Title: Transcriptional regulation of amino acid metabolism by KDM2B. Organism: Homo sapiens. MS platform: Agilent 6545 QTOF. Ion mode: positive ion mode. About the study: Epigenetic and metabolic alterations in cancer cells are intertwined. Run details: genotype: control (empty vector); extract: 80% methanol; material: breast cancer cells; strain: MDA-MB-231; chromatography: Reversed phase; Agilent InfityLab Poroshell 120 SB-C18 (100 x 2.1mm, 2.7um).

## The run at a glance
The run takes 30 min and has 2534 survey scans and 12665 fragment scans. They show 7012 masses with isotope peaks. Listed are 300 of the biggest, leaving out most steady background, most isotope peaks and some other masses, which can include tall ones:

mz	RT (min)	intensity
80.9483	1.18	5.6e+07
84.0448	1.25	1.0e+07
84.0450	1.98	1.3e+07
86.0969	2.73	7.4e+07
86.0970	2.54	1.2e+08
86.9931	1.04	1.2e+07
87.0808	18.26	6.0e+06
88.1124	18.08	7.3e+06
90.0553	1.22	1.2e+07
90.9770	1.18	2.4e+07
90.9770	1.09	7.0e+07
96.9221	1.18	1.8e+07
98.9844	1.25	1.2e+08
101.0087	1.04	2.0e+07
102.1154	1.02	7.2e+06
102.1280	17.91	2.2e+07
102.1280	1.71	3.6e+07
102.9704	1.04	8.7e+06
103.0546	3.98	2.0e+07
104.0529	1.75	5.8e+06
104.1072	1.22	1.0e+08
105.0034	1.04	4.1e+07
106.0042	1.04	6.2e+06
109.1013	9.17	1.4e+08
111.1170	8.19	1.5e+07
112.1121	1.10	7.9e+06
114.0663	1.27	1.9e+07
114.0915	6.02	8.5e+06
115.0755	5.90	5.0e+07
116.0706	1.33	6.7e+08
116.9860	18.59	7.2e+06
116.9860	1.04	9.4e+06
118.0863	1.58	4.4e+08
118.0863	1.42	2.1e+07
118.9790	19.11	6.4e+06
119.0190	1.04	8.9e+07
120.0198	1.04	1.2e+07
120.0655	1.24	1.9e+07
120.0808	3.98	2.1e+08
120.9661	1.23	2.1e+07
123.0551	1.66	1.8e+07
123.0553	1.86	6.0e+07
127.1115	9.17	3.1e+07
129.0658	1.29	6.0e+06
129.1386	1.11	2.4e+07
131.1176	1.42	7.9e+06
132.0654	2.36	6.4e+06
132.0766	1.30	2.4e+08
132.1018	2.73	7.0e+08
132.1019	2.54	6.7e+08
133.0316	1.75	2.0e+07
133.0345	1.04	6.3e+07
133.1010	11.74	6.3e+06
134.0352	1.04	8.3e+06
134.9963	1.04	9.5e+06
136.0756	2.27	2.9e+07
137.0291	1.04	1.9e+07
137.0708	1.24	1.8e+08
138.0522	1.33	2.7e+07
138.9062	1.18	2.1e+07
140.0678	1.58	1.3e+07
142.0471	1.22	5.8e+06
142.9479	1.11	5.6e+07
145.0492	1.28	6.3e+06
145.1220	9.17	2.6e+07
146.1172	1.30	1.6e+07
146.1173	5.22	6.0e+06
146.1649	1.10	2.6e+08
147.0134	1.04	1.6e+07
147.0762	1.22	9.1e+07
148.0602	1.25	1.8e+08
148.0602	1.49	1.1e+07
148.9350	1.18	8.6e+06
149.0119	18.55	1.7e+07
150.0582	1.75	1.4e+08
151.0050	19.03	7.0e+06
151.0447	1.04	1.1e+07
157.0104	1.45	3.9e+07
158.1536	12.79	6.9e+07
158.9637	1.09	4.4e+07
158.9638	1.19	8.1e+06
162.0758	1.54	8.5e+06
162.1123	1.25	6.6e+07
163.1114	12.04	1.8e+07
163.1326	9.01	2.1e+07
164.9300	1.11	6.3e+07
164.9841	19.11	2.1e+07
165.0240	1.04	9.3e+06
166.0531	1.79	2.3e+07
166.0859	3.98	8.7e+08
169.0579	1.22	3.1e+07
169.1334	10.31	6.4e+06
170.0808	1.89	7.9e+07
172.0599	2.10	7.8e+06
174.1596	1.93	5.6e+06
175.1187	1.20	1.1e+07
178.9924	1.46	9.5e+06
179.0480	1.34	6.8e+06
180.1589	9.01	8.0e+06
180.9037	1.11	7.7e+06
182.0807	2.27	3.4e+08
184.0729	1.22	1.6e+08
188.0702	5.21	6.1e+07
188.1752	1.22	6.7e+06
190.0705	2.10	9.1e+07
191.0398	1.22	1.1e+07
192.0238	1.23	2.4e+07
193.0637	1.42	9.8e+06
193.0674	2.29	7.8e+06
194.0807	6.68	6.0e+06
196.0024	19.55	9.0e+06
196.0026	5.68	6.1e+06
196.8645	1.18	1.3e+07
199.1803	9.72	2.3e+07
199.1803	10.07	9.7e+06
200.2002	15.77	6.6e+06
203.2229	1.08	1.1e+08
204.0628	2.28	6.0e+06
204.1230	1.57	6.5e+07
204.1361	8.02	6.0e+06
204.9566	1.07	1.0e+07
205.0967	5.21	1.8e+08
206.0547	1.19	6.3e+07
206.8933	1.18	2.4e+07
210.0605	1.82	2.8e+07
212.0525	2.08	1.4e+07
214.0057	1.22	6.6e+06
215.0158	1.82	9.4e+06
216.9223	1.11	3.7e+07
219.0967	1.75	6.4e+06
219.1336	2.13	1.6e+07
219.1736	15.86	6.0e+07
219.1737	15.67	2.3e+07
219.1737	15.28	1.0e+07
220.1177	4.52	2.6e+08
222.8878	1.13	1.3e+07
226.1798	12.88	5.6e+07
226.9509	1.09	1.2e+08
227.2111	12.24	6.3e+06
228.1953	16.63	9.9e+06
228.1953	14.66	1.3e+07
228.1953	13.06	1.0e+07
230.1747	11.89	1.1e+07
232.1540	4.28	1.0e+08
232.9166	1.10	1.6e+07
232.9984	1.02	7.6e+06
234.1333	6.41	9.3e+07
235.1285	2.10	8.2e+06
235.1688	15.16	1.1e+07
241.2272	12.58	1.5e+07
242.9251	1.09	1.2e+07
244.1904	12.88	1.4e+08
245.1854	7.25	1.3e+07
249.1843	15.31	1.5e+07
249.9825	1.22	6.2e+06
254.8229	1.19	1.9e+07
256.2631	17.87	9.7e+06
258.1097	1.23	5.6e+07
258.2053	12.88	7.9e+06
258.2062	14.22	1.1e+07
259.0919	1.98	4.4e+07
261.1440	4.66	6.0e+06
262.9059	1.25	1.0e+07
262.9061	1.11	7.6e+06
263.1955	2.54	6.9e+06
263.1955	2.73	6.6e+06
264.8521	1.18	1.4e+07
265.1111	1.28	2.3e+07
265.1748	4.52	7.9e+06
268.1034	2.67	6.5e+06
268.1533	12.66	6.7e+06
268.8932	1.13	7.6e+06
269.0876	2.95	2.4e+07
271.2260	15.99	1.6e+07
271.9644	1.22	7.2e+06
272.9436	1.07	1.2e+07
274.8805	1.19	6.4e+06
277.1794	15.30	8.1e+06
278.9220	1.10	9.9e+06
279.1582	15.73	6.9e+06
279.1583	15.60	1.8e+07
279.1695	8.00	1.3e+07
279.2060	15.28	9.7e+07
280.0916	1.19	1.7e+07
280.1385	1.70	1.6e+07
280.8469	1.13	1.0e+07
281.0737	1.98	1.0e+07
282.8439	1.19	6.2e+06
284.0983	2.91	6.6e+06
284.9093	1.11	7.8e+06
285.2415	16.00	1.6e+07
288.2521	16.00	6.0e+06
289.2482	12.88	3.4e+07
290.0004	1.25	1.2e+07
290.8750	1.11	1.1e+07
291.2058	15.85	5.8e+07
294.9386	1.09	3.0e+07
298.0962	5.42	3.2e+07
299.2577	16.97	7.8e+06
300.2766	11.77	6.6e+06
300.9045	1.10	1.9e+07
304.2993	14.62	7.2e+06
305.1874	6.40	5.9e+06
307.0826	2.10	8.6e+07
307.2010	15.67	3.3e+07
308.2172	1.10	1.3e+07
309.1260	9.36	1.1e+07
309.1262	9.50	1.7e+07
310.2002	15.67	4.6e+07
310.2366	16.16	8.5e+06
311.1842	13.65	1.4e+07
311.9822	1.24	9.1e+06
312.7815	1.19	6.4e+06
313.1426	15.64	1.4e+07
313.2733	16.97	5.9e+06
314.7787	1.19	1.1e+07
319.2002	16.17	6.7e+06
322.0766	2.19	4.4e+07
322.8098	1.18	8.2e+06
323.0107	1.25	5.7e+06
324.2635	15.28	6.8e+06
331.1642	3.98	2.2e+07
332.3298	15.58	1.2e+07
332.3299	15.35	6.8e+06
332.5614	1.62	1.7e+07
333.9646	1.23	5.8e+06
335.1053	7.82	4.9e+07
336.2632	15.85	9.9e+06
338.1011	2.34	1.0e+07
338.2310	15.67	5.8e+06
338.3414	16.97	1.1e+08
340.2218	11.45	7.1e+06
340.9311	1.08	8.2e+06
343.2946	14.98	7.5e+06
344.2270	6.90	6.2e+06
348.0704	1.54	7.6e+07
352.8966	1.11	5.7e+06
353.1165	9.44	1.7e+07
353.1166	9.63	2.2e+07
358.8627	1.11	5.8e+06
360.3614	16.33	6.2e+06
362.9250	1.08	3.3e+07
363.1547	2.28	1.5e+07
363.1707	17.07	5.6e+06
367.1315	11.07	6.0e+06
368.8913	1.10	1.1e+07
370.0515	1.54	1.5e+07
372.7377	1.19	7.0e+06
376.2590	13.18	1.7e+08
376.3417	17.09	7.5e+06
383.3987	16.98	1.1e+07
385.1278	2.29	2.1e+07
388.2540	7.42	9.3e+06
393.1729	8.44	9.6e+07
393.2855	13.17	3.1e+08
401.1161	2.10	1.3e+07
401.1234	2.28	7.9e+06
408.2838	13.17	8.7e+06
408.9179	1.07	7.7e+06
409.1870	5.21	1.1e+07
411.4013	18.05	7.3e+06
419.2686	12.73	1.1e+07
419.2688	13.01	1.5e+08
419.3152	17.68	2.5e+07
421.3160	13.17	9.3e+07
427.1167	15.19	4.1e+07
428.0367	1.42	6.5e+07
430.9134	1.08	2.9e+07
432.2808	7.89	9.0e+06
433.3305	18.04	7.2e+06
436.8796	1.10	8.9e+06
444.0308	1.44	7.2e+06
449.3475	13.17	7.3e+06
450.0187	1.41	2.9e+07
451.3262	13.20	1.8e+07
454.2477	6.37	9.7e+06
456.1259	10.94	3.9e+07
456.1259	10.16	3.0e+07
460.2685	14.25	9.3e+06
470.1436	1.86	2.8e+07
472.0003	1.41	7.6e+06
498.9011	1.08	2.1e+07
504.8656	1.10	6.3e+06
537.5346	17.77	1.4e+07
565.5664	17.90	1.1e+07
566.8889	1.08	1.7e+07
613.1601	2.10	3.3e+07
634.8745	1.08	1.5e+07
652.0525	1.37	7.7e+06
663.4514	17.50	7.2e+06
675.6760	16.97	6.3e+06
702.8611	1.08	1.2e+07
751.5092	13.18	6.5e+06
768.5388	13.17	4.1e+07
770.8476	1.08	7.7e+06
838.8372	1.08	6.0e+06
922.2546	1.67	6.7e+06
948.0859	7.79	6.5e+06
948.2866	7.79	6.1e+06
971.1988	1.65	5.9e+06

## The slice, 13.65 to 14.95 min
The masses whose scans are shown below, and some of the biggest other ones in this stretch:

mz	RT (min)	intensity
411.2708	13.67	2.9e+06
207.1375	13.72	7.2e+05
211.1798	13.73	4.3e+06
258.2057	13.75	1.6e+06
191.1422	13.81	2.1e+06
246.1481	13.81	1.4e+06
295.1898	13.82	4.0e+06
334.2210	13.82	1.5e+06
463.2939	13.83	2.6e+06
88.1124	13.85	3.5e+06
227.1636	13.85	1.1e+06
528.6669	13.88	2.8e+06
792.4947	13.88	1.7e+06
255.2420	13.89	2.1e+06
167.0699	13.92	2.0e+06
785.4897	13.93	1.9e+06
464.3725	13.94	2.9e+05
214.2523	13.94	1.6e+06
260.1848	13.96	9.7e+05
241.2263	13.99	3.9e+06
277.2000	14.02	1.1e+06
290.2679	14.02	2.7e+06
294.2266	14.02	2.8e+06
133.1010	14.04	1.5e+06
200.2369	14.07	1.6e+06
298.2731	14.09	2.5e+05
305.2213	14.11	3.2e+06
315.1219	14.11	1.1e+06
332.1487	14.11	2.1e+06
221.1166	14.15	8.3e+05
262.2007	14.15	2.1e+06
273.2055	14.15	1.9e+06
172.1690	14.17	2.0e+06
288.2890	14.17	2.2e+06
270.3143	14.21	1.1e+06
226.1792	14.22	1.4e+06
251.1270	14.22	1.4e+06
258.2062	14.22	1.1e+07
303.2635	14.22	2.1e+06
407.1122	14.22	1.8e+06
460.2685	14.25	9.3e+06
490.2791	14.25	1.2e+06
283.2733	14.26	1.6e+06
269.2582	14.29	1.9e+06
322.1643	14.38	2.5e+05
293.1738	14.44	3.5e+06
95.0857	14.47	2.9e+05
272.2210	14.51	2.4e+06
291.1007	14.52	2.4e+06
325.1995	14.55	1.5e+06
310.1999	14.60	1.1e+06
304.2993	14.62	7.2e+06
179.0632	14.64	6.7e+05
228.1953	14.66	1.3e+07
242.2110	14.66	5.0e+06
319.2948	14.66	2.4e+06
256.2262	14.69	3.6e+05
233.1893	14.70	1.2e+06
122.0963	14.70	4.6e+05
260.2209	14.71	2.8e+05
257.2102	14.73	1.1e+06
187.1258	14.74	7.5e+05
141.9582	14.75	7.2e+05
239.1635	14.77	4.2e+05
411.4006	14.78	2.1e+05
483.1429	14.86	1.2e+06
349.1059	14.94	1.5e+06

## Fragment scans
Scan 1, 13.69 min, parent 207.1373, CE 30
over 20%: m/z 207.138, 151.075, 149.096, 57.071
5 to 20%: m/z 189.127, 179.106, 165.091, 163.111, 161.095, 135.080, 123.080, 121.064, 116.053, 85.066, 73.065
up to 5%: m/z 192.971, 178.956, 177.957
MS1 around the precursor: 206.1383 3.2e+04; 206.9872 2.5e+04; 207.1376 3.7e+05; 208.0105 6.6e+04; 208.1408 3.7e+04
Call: Likely formula C13H18O2 ([M+H]+, ion C13H19O2+).
Peak assignments: 207.138: C13H19O2+ precursor; 165.091: C10H13O2+ loss of C3H6; 151.075: C9H11O2+ loss of C4H8; 149.096: C10H13O+ loss of C3H6O; 135.080: C9H11O+ loss of C4H8O; 123.080: C8H11O+ loss of C5H8O; 121.064: C8H9O+ loss of C5H10O; 85.066: C5H9O+; 73.065: C4H9O+; 57.071: C4H9+

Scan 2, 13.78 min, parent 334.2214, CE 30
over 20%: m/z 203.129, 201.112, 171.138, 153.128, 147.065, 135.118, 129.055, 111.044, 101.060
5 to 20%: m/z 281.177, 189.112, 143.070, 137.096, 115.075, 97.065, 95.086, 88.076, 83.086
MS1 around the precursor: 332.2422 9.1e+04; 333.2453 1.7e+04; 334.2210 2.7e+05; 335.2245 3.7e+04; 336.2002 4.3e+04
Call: Likely formula C16H28O6 ([M+NH4]+, ion C16H32NO6+).
Candidates for C16H28O6 [M+NH4]+, with the chance of each: 0.13 O=C(O)CCCCCCCCCOC(=O)CCCCC(=O)O (in silico); 0.87 not listed
Peak assignments: 203.129: C10H19O4+; 189.112: C9H17O4+; 171.138: C10H19O2+; 153.128: C10H17O+; 147.065: C6H11O4+; 143.070: C7H11O3+; 137.096: C9H13O+; 135.118: C10H15+; 129.055: C6H9O3+; 115.075: C6H11O2+; 111.044: C6H7O2+; 101.060: C5H9O2+; 97.065: C6H9O+; 95.086: C7H11+; 83.086: C6H11+

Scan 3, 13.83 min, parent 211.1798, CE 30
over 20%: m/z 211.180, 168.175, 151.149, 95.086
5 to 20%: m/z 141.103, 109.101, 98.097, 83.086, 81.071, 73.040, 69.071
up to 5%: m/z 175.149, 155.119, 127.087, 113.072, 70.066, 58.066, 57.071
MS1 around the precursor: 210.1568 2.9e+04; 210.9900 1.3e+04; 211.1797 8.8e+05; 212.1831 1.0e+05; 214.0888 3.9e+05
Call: Composition C12H23N2O+; not identified further.
Peak assignments: 211.180: C12H23N2O+ precursor; 168.175: C11H22N+ loss of HNCO; 155.119: C8H15N2O+ loss of C4H8; 151.149: C11H19+ loss of CH4N2O; 141.103: C7H13N2O+ loss of C5H10; 127.087: C6H11N2O+ loss of C6H12; 113.072: C5H9N2O+ loss of C7H14; 109.101: C8H13+; 98.097: C6H12N+; 95.086: C7H11+; 83.086: C6H11+; 81.071: C6H9+; 73.040: C2H5N2O+; 70.066: C4H8N+; 69.071: C5H9+; 58.066: C3H8N+; 57.071: C4H9+

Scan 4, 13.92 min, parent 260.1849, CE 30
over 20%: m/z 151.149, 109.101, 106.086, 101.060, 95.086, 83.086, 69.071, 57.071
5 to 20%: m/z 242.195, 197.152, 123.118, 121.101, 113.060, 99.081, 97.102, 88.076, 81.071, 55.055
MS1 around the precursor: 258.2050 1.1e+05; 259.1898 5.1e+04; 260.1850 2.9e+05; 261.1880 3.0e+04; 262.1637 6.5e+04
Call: Composition C13H26NO4+; not identified further.
Peak assignments: 151.149: C11H19+; 123.118: C9H15+; 121.101: C9H13+; 113.060: C6H9O2+; 109.101: C8H13+; 106.086: C4H12NO2+; 101.060: C5H9O2+; 99.081: C6H11O+; 97.102: C7H13+; 95.086: C7H11+; 88.076: C4H10NO+; 83.086: C6H11+; 81.071: C6H9+; 69.071: C5H9+; 57.071: C4H9+; 55.055: C4H7+

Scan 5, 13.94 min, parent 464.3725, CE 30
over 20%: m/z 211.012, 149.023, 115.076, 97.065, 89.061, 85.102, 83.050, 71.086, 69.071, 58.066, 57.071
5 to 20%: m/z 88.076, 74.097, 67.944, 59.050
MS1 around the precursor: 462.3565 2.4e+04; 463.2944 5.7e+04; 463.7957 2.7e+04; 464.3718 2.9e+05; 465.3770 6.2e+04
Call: Composition C28H50NO4+; not identified further.
Peak assignments: 149.023: C8H5O3+; 115.076: C6H11O2+; 97.065: C6H9O+; 85.102: C6H13+; 83.050: C5H7O+; 71.086: C5H11+; 69.071: C5H9+; 59.050: C3H7O+; 57.071: C4H9+

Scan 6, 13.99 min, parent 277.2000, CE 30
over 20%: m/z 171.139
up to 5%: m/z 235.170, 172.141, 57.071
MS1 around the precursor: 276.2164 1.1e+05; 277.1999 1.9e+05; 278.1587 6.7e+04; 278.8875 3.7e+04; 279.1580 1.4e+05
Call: Likely formula C14H28O5 ([M+H]+, ion C14H29O5+). Likely class: Fatty Acyls.
Candidates for C14H28O5 [M+H]+, with the chance of each: 0.46 2-[2-(2-hydroxyethoxy)ethoxy]ethyl octanoate, CCCCCCCC(=O)OCCOCCOCCO; 0.54 not listed
Peak assignments: 171.139: C10H19O2+; 57.071: C4H9+

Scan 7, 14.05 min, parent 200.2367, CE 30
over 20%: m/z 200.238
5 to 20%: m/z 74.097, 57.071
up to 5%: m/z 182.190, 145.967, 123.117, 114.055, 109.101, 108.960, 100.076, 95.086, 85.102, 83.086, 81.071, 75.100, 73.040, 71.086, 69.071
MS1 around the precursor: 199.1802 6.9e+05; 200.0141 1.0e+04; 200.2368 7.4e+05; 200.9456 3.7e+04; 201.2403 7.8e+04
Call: Composition C13H30N+; not identified further.
Peak assignments: 200.238: C13H30N+ precursor; 85.102: C6H13+; 83.086: C6H11+; 71.086: C5H11+; 69.071: C5H9+; 57.071: C4H9+

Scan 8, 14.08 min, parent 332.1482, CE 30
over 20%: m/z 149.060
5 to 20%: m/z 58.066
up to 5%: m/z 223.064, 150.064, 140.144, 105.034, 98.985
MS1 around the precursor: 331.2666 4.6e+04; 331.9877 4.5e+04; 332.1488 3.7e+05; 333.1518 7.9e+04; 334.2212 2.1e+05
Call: Best structure, with high confidence: Diethylene glycol dibenzoate, O=C(OCCOCCOC(=O)c1ccccc1)c1ccccc1 (C18H18O5, [M+NH4]+). Likely class: Benzene and substituted derivatives.
Candidates for C18H18O5 [M+NH4]+, with the chance of each: 0.96 Diethylene glycol dibenzoate, O=C(OCCOCCOC(=O)c1ccccc1)c1ccccc1; 0.04 not listed
Peak assignments: 149.060: C9H9O2+ (piece *CCOC(=O)c1ccccc1)

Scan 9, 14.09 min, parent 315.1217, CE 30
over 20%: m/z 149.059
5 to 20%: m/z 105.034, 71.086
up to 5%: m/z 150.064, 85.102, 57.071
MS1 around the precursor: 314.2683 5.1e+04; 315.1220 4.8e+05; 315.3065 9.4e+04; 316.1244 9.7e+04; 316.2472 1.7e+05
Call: Elutes with scan 8, and the two masses fit one molecule, C18H18O5, as [M+NH4]+ there and [M+H]+ here. Likely Diethylene glycol dibenzoate, O=C(OCCOCCOC(=O)c1ccccc1)c1ccccc1 (C18H18O5, [M+H]+).
Candidates for C18H18O5 [M+H]+, with the chance of each: 0.83 Diethylene glycol dibenzoate, O=C(OCCOCCOC(=O)c1ccccc1)c1ccccc1; 0.17 not listed
Peak assignments: 149.059: C9H9O2+ (piece *CCOC(=O)c1ccccc1); 105.034: C7H5O+ benzoyl; 71.086: C5H11+; 57.071: C4H9+

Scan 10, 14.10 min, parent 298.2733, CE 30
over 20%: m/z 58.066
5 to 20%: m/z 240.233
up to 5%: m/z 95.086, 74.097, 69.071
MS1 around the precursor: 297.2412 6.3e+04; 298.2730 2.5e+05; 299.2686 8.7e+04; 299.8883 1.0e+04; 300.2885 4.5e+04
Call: Composition C18H36NO2+; not identified further.
Peak assignments: 240.233: C15H30NO+ loss of C3H6O; 58.066: C3H8N+

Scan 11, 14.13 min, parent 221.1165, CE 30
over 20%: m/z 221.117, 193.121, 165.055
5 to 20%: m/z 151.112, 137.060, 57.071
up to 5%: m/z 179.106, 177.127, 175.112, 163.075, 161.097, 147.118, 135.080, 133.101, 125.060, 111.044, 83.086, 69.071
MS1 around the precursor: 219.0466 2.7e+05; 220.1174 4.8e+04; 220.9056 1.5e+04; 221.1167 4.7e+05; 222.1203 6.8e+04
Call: Composition C13H17O3+; not identified further.
Peak assignments: 221.117: C13H17O3+ precursor; 175.112: C12H15O+ loss of CH2O2; 165.055: C9H9O3+ loss of C4H8; 163.075: C10H11O2+ loss of C3H6O; 161.097: C11H13O+ loss of C2H4O2; 151.112: C10H15O+ loss of C3H2O2; 147.118: C11H15+ loss of C2H2O3; 137.060: C8H9O2+ loss of C5H8O; 135.080: C9H11O+ loss of C4H6O2; 133.101: C10H13+ loss of C3H4O3; 125.060: C7H9O2+ loss of C6H8O; 111.044: C6H7O2+; 83.086: C6H11+; 69.071: C5H9+; 57.071: C4H9+

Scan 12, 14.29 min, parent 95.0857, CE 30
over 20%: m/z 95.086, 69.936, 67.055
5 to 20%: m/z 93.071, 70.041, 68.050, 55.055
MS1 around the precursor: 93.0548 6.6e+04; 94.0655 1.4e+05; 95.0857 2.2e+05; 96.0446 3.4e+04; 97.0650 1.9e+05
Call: Composition C7H11+; not identified further.
Peak assignments: 95.086: C7H11+ precursor; 67.055: C5H7+ loss of C2H4; 55.055: C4H7+ loss of C3H4

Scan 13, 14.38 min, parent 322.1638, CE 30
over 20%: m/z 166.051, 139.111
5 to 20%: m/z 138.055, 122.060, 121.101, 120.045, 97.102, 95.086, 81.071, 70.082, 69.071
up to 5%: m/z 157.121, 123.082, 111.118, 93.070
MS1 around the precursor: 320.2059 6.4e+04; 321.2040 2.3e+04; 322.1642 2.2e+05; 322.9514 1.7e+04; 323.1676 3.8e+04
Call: Composition C17H24NO5+; not identified further.
Peak assignments: 166.051: C8H8NO3+; 139.111: C9H15O+; 138.055: C7H8NO2+; 122.060: C7H8NO+; 121.101: C9H13+; 120.045: C7H6NO+; 97.102: C7H13+; 95.086: C7H11+; 93.070: C7H9+; 81.071: C6H9+; 69.071: C5H9+

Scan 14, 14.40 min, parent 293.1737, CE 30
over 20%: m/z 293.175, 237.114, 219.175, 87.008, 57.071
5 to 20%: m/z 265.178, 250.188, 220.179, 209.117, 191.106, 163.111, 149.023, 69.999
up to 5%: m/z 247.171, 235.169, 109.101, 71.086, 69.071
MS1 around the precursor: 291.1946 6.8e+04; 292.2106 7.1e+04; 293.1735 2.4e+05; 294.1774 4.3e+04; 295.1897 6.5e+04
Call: Likely formula C17H24O4 ([M+H]+, ion C17H25O4+).
Peak assignments: 293.175: C17H25O4+ precursor; 237.114: C13H17O4+ loss of C4H8; 219.175: C15H23O+ loss of C2H2O3; 209.117: C12H17O3+ loss of C5H8O; 149.023: C8H5O3+; 109.101: C8H13+; 87.008: C3H3O3+; 57.071: C4H9+

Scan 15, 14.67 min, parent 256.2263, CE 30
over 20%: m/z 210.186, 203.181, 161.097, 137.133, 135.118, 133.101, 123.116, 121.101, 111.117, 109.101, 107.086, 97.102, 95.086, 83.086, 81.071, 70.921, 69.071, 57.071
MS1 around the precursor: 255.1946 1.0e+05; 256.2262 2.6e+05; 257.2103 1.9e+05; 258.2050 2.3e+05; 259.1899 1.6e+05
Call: Composition C15H30NO2+; not identified further.
Peak assignments: 210.186: C13H24NO+ loss of C2H6O; 203.181: C15H23+ loss of 2 H2O + NH3; 137.133: C10H17+; 135.118: C10H15+; 133.101: C10H13+; 123.116: C9H15+; 121.101: C9H13+; 111.117: C8H15+; 109.101: C8H13+; 107.086: C8H11+; 97.102: C7H13+; 95.086: C7H11+; 83.086: C6H11+; 81.071: C6H9+; 69.071: C5H9+; 57.071: C4H9+

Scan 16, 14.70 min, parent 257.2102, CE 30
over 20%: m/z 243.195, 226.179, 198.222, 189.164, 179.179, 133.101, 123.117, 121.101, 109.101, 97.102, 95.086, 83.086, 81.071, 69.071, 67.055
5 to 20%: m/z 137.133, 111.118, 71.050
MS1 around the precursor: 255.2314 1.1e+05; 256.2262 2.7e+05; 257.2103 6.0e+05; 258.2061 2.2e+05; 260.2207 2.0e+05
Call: Likely formula C15H28O3 ([M+H]+, ion C15H29O3+).
Candidates for C15H28O3 [M+H]+, with the chance of each: 0.15 methyl 12-oxotetradecanoate, CCC(=O)CCCCCCCCCCC(=O)OC; 0.85 not listed
Peak assignments: 189.164: C14H21+; 137.133: C10H17+; 133.101: C10H13+; 123.117: C9H15+; 121.101: C9H13+; 111.118: C8H15+; 109.101: C8H13+; 97.102: C7H13+; 95.086: C7H11+; 83.086: C6H11+; 81.071: C6H9+; 71.050: C4H7O+; 69.071: C5H9+; 67.055: C5H7+

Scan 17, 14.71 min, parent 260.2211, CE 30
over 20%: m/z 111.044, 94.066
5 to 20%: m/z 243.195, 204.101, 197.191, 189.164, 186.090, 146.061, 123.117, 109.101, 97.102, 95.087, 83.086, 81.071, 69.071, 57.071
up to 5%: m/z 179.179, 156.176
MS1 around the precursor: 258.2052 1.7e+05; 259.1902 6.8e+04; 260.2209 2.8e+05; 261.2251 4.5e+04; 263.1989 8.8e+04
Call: Composition C14H30NO3+; not identified further.
Peak assignments: 197.191: C13H25O+ loss of CH5NO2; 189.164: C14H21+; 123.117: C9H15+; 111.044: C6H7O2+; 109.101: C8H13+; 97.102: C7H13+; 95.087: C7H11+; 83.086: C6H11+; 81.071: C6H9+; 69.071: C5H9+; 57.071: C4H9+

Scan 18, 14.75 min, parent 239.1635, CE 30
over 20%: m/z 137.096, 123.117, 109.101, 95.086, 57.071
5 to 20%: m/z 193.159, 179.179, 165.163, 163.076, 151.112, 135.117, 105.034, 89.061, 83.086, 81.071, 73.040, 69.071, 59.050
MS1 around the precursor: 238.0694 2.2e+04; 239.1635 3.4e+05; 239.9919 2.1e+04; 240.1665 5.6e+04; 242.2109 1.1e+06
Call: Likely formula C14H22O3 ([M+H]+, ion C14H23O3+).
Peak assignments: 193.159: C13H21O+ loss of CH2O2; 151.112: C10H15O+ loss of C4H8O2; 137.096: C9H13O+; 135.117: C10H15+; 123.117: C9H15+; 109.101: C8H13+; 105.034: C7H5O+; 95.086: C7H11+; 83.086: C6H11+; 81.071: C6H9+; 69.071: C5H9+; 59.050: C3H7O+; 57.071: C4H9+

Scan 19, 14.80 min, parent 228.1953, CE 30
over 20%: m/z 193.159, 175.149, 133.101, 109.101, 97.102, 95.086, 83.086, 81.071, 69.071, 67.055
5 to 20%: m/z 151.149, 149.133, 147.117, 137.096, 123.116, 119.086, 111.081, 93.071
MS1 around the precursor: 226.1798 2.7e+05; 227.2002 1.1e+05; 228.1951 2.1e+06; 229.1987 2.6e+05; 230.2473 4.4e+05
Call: Composition C13H26NO2+; not identified further. Likely class: Fatty Acyls.
Peak assignments: 193.159: C13H21O+ loss of H2O + NH3; 175.149: C13H19+ loss of 2 H2O + NH3; 151.149: C11H19+ loss of C2H7NO2; 149.133: C11H17+; 147.117: C11H15+; 133.101: C10H13+; 123.116: C9H15+; 119.086: C9H11+; 111.081: C7H11O+; 109.101: C8H13+; 97.102: C7H13+; 95.086: C7H11+; 93.071: C7H9+; 83.086: C6H11+; 81.071: C6H9+; 69.071: C5H9+; 67.055: C5H7+

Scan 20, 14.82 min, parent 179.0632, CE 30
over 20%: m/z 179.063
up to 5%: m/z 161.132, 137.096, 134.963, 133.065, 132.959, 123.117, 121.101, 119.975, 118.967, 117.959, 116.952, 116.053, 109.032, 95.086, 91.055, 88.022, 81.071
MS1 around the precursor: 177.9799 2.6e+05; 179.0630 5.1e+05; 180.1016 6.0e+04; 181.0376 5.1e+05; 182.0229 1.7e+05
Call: No confident match or formula.

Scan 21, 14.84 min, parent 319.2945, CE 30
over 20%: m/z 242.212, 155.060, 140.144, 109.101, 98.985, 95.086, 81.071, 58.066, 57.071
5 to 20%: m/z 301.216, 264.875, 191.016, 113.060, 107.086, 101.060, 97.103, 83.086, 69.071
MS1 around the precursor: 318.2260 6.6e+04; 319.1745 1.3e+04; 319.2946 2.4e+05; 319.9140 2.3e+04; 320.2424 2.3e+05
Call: Low-mass fragments fit 113.060 C6H9O2+, 109.101 C8H13+, 107.086 C8H11+, 101.060 C5H9O2+, 95.086 C7H11+, 83.086 C6H11+.

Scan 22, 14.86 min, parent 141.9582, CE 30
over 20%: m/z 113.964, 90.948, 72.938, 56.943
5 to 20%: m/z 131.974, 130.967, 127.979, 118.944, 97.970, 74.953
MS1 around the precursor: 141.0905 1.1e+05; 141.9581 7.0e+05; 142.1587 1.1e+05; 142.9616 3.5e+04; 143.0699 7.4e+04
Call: Likely inorganic or metal-containing ion.

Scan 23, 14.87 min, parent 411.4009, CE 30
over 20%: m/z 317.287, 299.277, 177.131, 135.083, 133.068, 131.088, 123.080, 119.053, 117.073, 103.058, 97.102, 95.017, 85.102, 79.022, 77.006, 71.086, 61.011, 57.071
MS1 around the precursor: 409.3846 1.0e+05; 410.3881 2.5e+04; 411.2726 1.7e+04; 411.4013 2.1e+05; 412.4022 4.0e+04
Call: Low-mass fragments fit 97.102 C7H13+, 85.102 C6H13+.

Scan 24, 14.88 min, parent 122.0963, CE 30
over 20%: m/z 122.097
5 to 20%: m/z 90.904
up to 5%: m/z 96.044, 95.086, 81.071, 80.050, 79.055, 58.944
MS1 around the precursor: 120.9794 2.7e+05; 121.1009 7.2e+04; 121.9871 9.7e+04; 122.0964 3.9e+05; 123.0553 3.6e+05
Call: Likely formula C8H11N ([M+H]+, ion C8H12N+).

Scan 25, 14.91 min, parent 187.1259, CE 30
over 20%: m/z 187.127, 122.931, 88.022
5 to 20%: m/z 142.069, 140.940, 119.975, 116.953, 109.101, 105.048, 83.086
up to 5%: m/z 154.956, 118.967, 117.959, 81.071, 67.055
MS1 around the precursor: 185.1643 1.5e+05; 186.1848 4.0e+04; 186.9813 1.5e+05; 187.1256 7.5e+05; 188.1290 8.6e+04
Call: [M+H]+ of C9H18N2S; best candidate, uncertain: 3-cyclohexyl-1,1-dimethylthiourea, CN(C)C(=S)NC1CCCCC1.
Candidates for C9H18N2S [M+H]+, with the chance of each: 0.62 3-cyclohexyl-1,1-dimethylthiourea, CN(C)C(=S)NC1CCCCC1; 0.38 not listed
Peak assignments: 187.127: C9H19N2S+ precursor; 142.069: C7H12NS+ loss of C2H7N; 109.101: C8H13+ loss of CH6N2S; 105.048: C3H9N2S+ loss of C6H10; 88.022: C3H6NS+ loss of C6H13N; 83.086: C6H11+

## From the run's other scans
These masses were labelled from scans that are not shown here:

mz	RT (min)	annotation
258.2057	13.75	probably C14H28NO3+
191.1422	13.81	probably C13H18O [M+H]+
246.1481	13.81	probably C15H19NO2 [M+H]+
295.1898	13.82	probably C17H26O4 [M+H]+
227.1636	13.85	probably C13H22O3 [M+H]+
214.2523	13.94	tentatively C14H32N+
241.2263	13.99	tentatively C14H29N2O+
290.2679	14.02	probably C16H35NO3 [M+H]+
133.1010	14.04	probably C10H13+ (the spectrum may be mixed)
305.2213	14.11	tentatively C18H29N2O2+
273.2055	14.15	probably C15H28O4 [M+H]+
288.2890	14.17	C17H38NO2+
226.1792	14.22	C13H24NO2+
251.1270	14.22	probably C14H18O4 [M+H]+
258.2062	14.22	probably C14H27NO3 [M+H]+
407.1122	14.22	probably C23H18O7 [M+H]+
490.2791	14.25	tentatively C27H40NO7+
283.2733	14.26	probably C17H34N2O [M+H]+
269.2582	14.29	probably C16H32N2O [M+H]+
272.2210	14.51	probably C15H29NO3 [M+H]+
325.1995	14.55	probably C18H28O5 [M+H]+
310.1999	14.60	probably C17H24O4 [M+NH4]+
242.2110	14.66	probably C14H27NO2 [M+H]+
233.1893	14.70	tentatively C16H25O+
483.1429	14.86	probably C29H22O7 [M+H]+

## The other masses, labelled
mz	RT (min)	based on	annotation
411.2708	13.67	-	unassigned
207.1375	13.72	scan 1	probably C13H18O2 [M+H]+
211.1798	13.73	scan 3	C12H23N2O+
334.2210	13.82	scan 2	probably C16H28O6 [M+NH4]+
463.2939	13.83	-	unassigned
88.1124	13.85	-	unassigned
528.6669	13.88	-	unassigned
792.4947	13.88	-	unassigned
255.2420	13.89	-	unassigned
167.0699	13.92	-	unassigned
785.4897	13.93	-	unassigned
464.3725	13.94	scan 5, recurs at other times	C28H50NO4+ (perhaps background, or a peak's tail)
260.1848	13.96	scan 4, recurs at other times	C13H26NO4+ (perhaps background, or a peak's tail)
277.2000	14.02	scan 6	probably C14H28O5 [M+H]+
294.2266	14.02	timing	probably [M+NH4]+ of the molecule that gives 277.2000 (C14H28O5)
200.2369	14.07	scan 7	C13H30N+
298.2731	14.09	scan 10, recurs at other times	C18H36NO2+ (perhaps background, or a peak's tail)
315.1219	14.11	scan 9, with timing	probably [M+H]+ of the molecule that gives 332.1487 (Diethylene glycol dibenzoate), usually a lab contaminant
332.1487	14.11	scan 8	Diethylene glycol dibenzoate, C18H18O5 [M+NH4]+, usually a lab contaminant
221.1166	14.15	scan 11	C13H17O3+
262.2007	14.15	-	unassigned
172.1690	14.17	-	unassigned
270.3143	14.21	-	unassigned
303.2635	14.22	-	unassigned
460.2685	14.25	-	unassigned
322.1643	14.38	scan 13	C17H24NO5+
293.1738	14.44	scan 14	probably C17H24O4 [M+H]+
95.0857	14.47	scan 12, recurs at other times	C7H11+ (perhaps background, or a peak's tail)
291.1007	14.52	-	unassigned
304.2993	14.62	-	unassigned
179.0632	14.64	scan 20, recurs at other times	unassigned (perhaps background, or a peak's tail)
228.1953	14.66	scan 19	C13H26NO2+
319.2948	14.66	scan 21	unassigned
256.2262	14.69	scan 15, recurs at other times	C15H30NO2+ (perhaps background, or a peak's tail)
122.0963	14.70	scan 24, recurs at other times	probably C8H11N [M+H]+ (perhaps background, or a peak's tail)
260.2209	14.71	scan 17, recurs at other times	C14H30NO3+ (perhaps background, or a peak's tail)
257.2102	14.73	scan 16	probably C15H28O3 [M+H]+
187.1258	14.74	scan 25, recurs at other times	tentatively 3-cyclohexyl-1,1-dimethylthiourea, C9H18N2S [M+H]+ (perhaps background, or a peak's tail)
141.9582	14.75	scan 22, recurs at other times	probably an inorganic or metal-containing ion (perhaps background, or a peak's tail)
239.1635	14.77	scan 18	probably C14H22O3 [M+H]+
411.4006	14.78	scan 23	unassigned
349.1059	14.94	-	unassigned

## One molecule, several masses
- At 14.02 min, 2 masses probably come from one molecule, C14H28O5: 277.2000 [M+H]+ and 294.2266 [M+NH4]+.
- At 14.11 min, 2 masses probably come from one molecule, Diethylene glycol dibenzoate (C18H18O5), usually a lab contaminant: 332.1487 [M+NH4]+ and 315.1219 [M+H]+.